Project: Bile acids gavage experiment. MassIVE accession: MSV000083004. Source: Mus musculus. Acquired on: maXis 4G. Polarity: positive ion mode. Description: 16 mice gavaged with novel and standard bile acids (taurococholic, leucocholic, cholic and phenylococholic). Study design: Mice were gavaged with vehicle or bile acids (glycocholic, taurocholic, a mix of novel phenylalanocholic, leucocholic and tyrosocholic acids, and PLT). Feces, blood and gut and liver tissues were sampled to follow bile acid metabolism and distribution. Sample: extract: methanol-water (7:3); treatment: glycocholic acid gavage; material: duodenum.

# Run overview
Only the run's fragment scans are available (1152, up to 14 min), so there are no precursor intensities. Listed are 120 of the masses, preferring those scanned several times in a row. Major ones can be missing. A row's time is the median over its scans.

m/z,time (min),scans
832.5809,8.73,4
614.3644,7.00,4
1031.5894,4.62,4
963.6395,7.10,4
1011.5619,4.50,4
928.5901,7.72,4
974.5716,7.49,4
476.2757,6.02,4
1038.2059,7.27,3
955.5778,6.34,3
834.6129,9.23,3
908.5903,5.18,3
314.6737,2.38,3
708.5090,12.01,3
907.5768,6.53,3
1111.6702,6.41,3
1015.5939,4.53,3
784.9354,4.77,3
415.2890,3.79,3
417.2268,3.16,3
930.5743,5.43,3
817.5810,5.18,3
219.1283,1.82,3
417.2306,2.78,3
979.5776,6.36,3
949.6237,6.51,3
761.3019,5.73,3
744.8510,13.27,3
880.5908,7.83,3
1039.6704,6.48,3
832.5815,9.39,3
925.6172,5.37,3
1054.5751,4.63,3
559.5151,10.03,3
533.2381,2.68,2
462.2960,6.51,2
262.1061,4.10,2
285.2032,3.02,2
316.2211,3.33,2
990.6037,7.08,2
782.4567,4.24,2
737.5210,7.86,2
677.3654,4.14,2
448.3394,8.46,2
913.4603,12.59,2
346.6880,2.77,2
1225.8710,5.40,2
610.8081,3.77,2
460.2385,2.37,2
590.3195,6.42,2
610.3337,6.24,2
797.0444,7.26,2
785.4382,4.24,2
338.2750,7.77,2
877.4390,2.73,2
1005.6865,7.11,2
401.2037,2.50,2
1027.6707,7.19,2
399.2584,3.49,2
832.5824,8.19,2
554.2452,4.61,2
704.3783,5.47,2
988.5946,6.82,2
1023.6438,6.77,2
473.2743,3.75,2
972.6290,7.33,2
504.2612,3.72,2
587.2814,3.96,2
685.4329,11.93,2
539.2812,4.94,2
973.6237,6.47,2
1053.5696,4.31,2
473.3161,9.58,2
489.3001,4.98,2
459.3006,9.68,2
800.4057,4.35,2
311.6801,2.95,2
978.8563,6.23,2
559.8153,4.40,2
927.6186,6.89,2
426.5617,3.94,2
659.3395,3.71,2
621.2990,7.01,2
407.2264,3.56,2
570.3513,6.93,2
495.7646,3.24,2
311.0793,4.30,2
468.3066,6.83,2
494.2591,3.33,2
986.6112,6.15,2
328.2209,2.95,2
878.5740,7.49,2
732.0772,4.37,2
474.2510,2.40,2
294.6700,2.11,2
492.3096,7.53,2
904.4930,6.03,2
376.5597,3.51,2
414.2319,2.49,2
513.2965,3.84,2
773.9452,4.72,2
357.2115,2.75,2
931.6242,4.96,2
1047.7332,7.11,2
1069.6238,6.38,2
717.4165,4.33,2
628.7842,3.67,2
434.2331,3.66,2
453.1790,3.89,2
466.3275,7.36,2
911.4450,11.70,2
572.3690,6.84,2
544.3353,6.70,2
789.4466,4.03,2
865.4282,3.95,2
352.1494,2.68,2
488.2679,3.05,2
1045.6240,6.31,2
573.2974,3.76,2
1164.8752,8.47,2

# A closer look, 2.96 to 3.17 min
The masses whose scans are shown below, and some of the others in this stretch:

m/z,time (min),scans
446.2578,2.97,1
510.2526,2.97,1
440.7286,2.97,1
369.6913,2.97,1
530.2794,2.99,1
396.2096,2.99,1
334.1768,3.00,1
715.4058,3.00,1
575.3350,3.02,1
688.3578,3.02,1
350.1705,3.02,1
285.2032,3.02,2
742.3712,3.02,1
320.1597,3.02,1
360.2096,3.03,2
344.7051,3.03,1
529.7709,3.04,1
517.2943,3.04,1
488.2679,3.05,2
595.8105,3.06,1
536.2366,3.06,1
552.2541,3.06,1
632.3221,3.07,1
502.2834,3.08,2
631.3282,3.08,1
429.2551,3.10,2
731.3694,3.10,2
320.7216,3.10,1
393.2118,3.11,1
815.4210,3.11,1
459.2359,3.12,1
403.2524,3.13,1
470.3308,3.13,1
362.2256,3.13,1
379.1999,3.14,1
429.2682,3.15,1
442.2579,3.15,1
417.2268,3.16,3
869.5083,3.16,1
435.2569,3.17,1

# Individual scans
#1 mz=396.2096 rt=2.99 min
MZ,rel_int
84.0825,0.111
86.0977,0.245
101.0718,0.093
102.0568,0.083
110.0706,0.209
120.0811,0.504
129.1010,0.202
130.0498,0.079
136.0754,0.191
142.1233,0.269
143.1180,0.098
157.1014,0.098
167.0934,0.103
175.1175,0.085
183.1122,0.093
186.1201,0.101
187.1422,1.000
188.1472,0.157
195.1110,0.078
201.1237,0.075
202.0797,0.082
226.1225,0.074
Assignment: Best ion formula, uncertain: C19H30N3O6+. A better scan would help confirm this.

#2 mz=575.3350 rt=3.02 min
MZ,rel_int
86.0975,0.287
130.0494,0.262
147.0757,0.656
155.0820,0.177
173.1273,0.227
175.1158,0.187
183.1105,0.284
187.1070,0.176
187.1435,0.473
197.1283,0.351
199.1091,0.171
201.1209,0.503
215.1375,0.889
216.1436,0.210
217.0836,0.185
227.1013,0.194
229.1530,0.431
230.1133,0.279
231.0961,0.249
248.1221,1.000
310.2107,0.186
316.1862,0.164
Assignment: By mass alone: 147.0757 C5H11N2O3+, 130.0494 C5H8NO3+.

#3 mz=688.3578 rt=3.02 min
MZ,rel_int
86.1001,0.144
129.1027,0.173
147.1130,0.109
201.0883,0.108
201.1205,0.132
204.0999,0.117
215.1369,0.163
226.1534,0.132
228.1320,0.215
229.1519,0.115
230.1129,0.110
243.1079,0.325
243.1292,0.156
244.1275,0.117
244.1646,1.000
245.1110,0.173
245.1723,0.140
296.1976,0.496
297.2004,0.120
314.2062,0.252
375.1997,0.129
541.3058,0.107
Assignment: By mass alone: 147.1130 C6H15N2O2+, 129.1027 C6H13N2O+.

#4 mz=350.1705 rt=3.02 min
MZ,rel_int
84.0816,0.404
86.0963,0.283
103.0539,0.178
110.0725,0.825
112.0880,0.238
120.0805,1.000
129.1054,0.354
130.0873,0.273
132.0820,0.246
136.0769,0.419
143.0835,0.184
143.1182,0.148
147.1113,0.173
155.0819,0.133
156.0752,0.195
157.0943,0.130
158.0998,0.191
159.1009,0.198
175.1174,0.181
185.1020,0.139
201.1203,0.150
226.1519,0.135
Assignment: By mass alone: 155.0819 C7H11N2O2+, 143.1182 C7H15N2O+, 120.0805 C8H10N+, 103.0539 C8H7+, 86.0963 C5H12N+. Often a marker: 120.0805 (phenylalanine immonium), 86.0963 (leucine or isoleucine immonium); isomers are possible.

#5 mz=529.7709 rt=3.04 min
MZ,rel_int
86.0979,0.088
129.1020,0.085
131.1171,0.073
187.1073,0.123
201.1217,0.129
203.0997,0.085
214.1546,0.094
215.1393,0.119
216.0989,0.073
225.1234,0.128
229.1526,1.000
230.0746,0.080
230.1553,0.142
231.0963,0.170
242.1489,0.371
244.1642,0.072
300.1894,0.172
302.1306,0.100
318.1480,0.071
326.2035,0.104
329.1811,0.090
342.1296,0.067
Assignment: By mass alone: 129.1020 C6H13N2O+.

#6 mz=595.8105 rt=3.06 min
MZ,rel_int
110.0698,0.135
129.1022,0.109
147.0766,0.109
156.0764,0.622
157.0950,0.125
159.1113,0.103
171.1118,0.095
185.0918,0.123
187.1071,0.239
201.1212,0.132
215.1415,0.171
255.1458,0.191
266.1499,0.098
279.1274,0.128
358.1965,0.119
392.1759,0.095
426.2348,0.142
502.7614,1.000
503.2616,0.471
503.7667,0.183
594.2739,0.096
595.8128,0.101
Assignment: By mass alone: 156.0764 C6H10N3O2+, 147.0766 C5H11N2O3+, 129.1022 C6H13N2O+.

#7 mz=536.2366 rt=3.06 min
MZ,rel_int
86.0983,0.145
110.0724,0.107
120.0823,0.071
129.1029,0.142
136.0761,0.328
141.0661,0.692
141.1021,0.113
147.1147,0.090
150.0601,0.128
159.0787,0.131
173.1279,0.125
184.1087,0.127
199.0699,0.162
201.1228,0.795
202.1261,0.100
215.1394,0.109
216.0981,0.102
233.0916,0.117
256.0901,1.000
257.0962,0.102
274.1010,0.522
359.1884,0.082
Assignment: By mass alone: 141.1021 C7H13N2O+, 141.0661 C6H9N2O2+, 136.0761 C8H10NO+. Often a marker: 136.0761 (tyrosine immonium); isomers are possible.

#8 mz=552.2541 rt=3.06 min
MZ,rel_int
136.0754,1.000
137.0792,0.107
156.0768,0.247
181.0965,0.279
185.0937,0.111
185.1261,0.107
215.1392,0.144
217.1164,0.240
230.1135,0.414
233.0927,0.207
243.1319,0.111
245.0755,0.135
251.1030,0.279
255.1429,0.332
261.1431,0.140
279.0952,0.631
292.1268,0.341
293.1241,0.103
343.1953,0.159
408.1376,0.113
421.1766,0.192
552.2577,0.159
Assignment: By mass alone: 156.0768 C6H10N3O2+, 136.0754 C8H10NO+. Often a marker: 136.0754 (tyrosine immonium); isomers are possible.

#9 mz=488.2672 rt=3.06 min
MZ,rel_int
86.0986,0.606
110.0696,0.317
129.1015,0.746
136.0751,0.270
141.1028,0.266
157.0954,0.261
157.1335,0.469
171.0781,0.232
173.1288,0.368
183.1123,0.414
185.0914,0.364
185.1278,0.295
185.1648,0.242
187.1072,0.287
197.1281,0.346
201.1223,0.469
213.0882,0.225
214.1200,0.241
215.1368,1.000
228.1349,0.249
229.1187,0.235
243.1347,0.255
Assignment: By mass alone: 173.1288 C8H17N2O2+, 157.1335 C8H17N2O+.

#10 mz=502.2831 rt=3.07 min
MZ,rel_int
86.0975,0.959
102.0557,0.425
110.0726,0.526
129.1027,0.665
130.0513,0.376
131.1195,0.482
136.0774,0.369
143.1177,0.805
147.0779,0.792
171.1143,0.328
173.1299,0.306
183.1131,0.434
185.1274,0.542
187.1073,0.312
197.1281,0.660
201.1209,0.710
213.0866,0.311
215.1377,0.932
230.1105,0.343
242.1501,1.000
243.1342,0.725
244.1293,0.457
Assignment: By mass alone: 143.1177 C7H15N2O+, 129.1027 C6H13N2O+.

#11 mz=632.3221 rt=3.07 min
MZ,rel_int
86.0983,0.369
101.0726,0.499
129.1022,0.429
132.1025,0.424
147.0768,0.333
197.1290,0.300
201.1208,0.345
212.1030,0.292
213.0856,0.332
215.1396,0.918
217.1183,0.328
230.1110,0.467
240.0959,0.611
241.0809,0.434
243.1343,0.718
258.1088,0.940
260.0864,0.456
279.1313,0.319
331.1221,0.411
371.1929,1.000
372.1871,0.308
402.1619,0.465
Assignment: Best ion formula, uncertain: C26H46N7O11+. This spectrum alone may not be enough to confirm it.
Peak formulas, by exact mass: 402.1619 = C15H24N5O8+; 371.1929 = C16H27N4O6+; 241.0809 = C10H13N2O5+; 240.0959 = C8H12N6O3+•; 230.1110 = C7H14N6O3+•; 217.1183 = C9H17N2O4+; 215.1396 = C10H19N2O3+; 213.0856 = C7H11N5O3+•; 212.1030 = C9H14N3O3+; 197.1290 = C10H17N2O2+; 147.0768 = C5H11N2O3+; 132.1025 = C6H14NO2+; 129.1022 = C6H13N2O+

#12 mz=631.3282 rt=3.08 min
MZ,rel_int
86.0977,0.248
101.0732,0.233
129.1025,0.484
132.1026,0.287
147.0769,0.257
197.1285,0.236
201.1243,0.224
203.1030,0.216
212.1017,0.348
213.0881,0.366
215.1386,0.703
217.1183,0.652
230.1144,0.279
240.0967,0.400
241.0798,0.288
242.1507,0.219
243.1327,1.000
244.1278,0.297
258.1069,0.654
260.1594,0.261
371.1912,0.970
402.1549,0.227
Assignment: C27H47N6O11+; most likely C27H46N6O11 as [M+H]+. No structure assigned.
Peak formulas, by exact mass: 260.1594 = C11H22N3O4+; 258.1069 = C8H14N6O4+•; 244.1278 = C8H16N6O3+•; 243.1327 = C9H17N5O3+•; 217.1183 = C9H17N2O4+; 215.1386 = C10H19N2O3+; 213.0881 = C10H9N6+; 212.1017 = C7H12N6O2+•; 197.1285 = C10H17N2O2+; 147.0769 = C5H11N2O3+; 132.1026 = C6H14NO2+; 129.1025 = C6H13N2O+

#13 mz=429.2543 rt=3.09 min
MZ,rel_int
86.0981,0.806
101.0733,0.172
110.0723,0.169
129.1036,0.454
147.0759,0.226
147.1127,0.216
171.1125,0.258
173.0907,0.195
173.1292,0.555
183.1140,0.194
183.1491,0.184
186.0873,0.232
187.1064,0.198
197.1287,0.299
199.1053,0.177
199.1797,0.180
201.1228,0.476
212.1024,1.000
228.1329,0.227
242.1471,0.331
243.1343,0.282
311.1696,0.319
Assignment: By mass alone: 171.1125 C8H15N2O2+, 147.1127 C6H15N2O2+, 147.0759 C5H11N2O3+.

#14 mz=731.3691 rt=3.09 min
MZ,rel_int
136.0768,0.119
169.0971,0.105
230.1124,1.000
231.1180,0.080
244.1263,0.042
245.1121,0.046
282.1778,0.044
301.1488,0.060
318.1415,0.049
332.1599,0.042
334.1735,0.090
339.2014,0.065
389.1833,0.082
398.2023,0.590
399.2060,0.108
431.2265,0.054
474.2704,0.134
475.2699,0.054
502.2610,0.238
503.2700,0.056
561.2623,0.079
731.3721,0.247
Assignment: Best ion formula, uncertain: C34H51N8O10+.
Peak formulas, by exact mass: 731.3721 = C34H51N8O10+ precursor; 561.2623 = C21H37N8O10+ loss of C13H14; 502.2610 = C20H36N7O8+; 431.2265 = C21H35O9+; 389.1833 = C20H21N8O+; 332.1599 = C17H22N3O4+; 301.1488 = C11H25O9+; 282.1778 = C9H24N5O5+; 245.1121 = C10H17N2O5+; 230.1124 = C9H16N3O4+; 169.0971 = C8H13N2O2+

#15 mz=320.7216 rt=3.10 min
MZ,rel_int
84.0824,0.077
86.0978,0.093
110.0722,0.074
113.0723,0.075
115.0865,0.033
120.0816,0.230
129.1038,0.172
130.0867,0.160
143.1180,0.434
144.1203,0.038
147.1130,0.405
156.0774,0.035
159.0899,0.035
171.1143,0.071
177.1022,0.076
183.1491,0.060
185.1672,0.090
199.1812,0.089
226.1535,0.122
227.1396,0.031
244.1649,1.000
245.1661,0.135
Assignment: Unassigned.

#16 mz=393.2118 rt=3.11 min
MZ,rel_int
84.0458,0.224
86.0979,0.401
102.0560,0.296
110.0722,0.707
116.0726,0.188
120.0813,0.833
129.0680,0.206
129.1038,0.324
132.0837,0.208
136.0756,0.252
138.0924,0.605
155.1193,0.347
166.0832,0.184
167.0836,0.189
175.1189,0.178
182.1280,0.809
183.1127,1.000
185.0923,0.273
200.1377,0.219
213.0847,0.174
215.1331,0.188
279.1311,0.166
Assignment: Best ion formula, uncertain: C19H29N4O5+. This ion alone may not settle the call.
Peak formulas, by exact mass: 185.0923 = C8H13N2O3+; 183.1127 = C9H15N2O2+; 182.1280 = C9H16N3O+; 175.1189 = C6H15N4O2+; 136.0756 = C8H10NO+; 120.0813 = C8H10N+

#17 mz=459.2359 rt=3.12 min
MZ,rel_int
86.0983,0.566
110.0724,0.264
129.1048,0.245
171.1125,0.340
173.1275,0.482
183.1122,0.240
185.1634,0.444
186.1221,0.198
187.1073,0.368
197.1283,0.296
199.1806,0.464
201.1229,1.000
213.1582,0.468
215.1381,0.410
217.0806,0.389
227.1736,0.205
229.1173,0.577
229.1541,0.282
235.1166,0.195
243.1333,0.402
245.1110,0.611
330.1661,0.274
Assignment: By mass alone: 171.1125 C8H15N2O2+.

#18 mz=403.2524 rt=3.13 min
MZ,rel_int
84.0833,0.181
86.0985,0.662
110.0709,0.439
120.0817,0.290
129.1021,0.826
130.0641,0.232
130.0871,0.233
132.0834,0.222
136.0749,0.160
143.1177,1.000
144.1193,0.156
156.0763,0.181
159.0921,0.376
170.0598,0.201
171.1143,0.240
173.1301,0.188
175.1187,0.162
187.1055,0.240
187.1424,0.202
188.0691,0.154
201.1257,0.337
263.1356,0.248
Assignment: C18H35N4O6+; most likely C18H34N4O6 as [M+H]+. No structure assigned. A better scan would help confirm this.
Peak formulas, by exact mass: 263.1356 = C9H19N4O5+ loss of C9H16O; 201.1257 = C12H15N3+•; 188.0691 = C9H8N4O+•; 175.1187 = C6H15N4O2+; 170.0598 = C11H8NO+; 159.0921 = C10H11N2+; 156.0763 = C6H10N3O2+; 143.1177 = C7H15N2O+; 136.0749 = C8H10NO+; 130.0871 = C6H12NO2+; 130.0641 = C9H8N+; 129.1021 = C6H13N2O+; 110.0709 = C5H8N3+

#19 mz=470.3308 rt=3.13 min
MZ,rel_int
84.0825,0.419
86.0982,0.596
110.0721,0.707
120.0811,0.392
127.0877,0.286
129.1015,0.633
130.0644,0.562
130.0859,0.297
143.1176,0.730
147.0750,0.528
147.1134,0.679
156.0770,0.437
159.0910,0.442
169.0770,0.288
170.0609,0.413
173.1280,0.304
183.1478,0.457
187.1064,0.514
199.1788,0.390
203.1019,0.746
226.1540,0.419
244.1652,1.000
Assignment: By mass alone: 173.1280 C8H17N2O2+, 159.0910 C10H11N2+, 143.1176 C7H15N2O+, 130.0859 C6H12NO2+, 130.0644 C9H8N+, 120.0811 C8H10N+. Often a marker: 159.0910 (tryptophan immonium), 130.0644 (indole methylene), 120.0811 (phenylalanine immonium); isomers are possible.

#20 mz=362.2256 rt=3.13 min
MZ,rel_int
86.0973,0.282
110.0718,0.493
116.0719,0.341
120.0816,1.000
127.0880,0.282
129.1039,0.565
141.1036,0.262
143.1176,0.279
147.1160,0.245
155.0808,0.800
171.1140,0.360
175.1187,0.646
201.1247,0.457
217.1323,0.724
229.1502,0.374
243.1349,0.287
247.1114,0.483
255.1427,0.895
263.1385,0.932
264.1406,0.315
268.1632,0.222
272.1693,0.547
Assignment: By mass alone: 143.1176 C7H15N2O+.

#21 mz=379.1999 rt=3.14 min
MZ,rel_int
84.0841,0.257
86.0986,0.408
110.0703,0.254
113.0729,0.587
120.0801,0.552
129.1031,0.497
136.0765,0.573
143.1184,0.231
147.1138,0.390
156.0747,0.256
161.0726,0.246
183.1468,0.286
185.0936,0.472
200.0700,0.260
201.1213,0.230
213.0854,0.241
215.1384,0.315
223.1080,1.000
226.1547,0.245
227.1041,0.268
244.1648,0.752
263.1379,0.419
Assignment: Best ion formula, uncertain: C23H27N2O3+.

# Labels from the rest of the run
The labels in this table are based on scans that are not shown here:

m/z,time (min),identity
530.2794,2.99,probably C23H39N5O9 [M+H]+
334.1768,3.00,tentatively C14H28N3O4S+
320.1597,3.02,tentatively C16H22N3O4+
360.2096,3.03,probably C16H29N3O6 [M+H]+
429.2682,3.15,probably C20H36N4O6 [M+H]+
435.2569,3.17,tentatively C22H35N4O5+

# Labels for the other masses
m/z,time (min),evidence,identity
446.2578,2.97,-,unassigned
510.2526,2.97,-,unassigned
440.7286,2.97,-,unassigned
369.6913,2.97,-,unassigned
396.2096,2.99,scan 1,tentatively C19H30N3O6+
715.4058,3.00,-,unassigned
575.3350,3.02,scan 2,unassigned
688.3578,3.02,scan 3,unassigned
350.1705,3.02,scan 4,unassigned
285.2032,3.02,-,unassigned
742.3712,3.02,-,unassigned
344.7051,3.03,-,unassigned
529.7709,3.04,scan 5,unassigned
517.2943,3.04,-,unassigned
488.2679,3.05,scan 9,unassigned
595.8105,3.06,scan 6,unassigned
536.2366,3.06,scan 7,unassigned
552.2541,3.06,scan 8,unassigned
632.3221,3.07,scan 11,tentatively C26H46N7O11+
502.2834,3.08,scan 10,unassigned
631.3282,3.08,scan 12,probably C27H46N6O11 [M+H]+
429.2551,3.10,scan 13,unassigned
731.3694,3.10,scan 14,tentatively C34H51N8O10+
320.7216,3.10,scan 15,unassigned
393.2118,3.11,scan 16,tentatively C19H29N4O5+
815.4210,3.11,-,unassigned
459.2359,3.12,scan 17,unassigned
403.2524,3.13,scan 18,probably C18H34N4O6 [M+H]+
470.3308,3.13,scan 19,unassigned
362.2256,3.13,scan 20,unassigned
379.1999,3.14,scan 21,tentatively C23H27N2O3+
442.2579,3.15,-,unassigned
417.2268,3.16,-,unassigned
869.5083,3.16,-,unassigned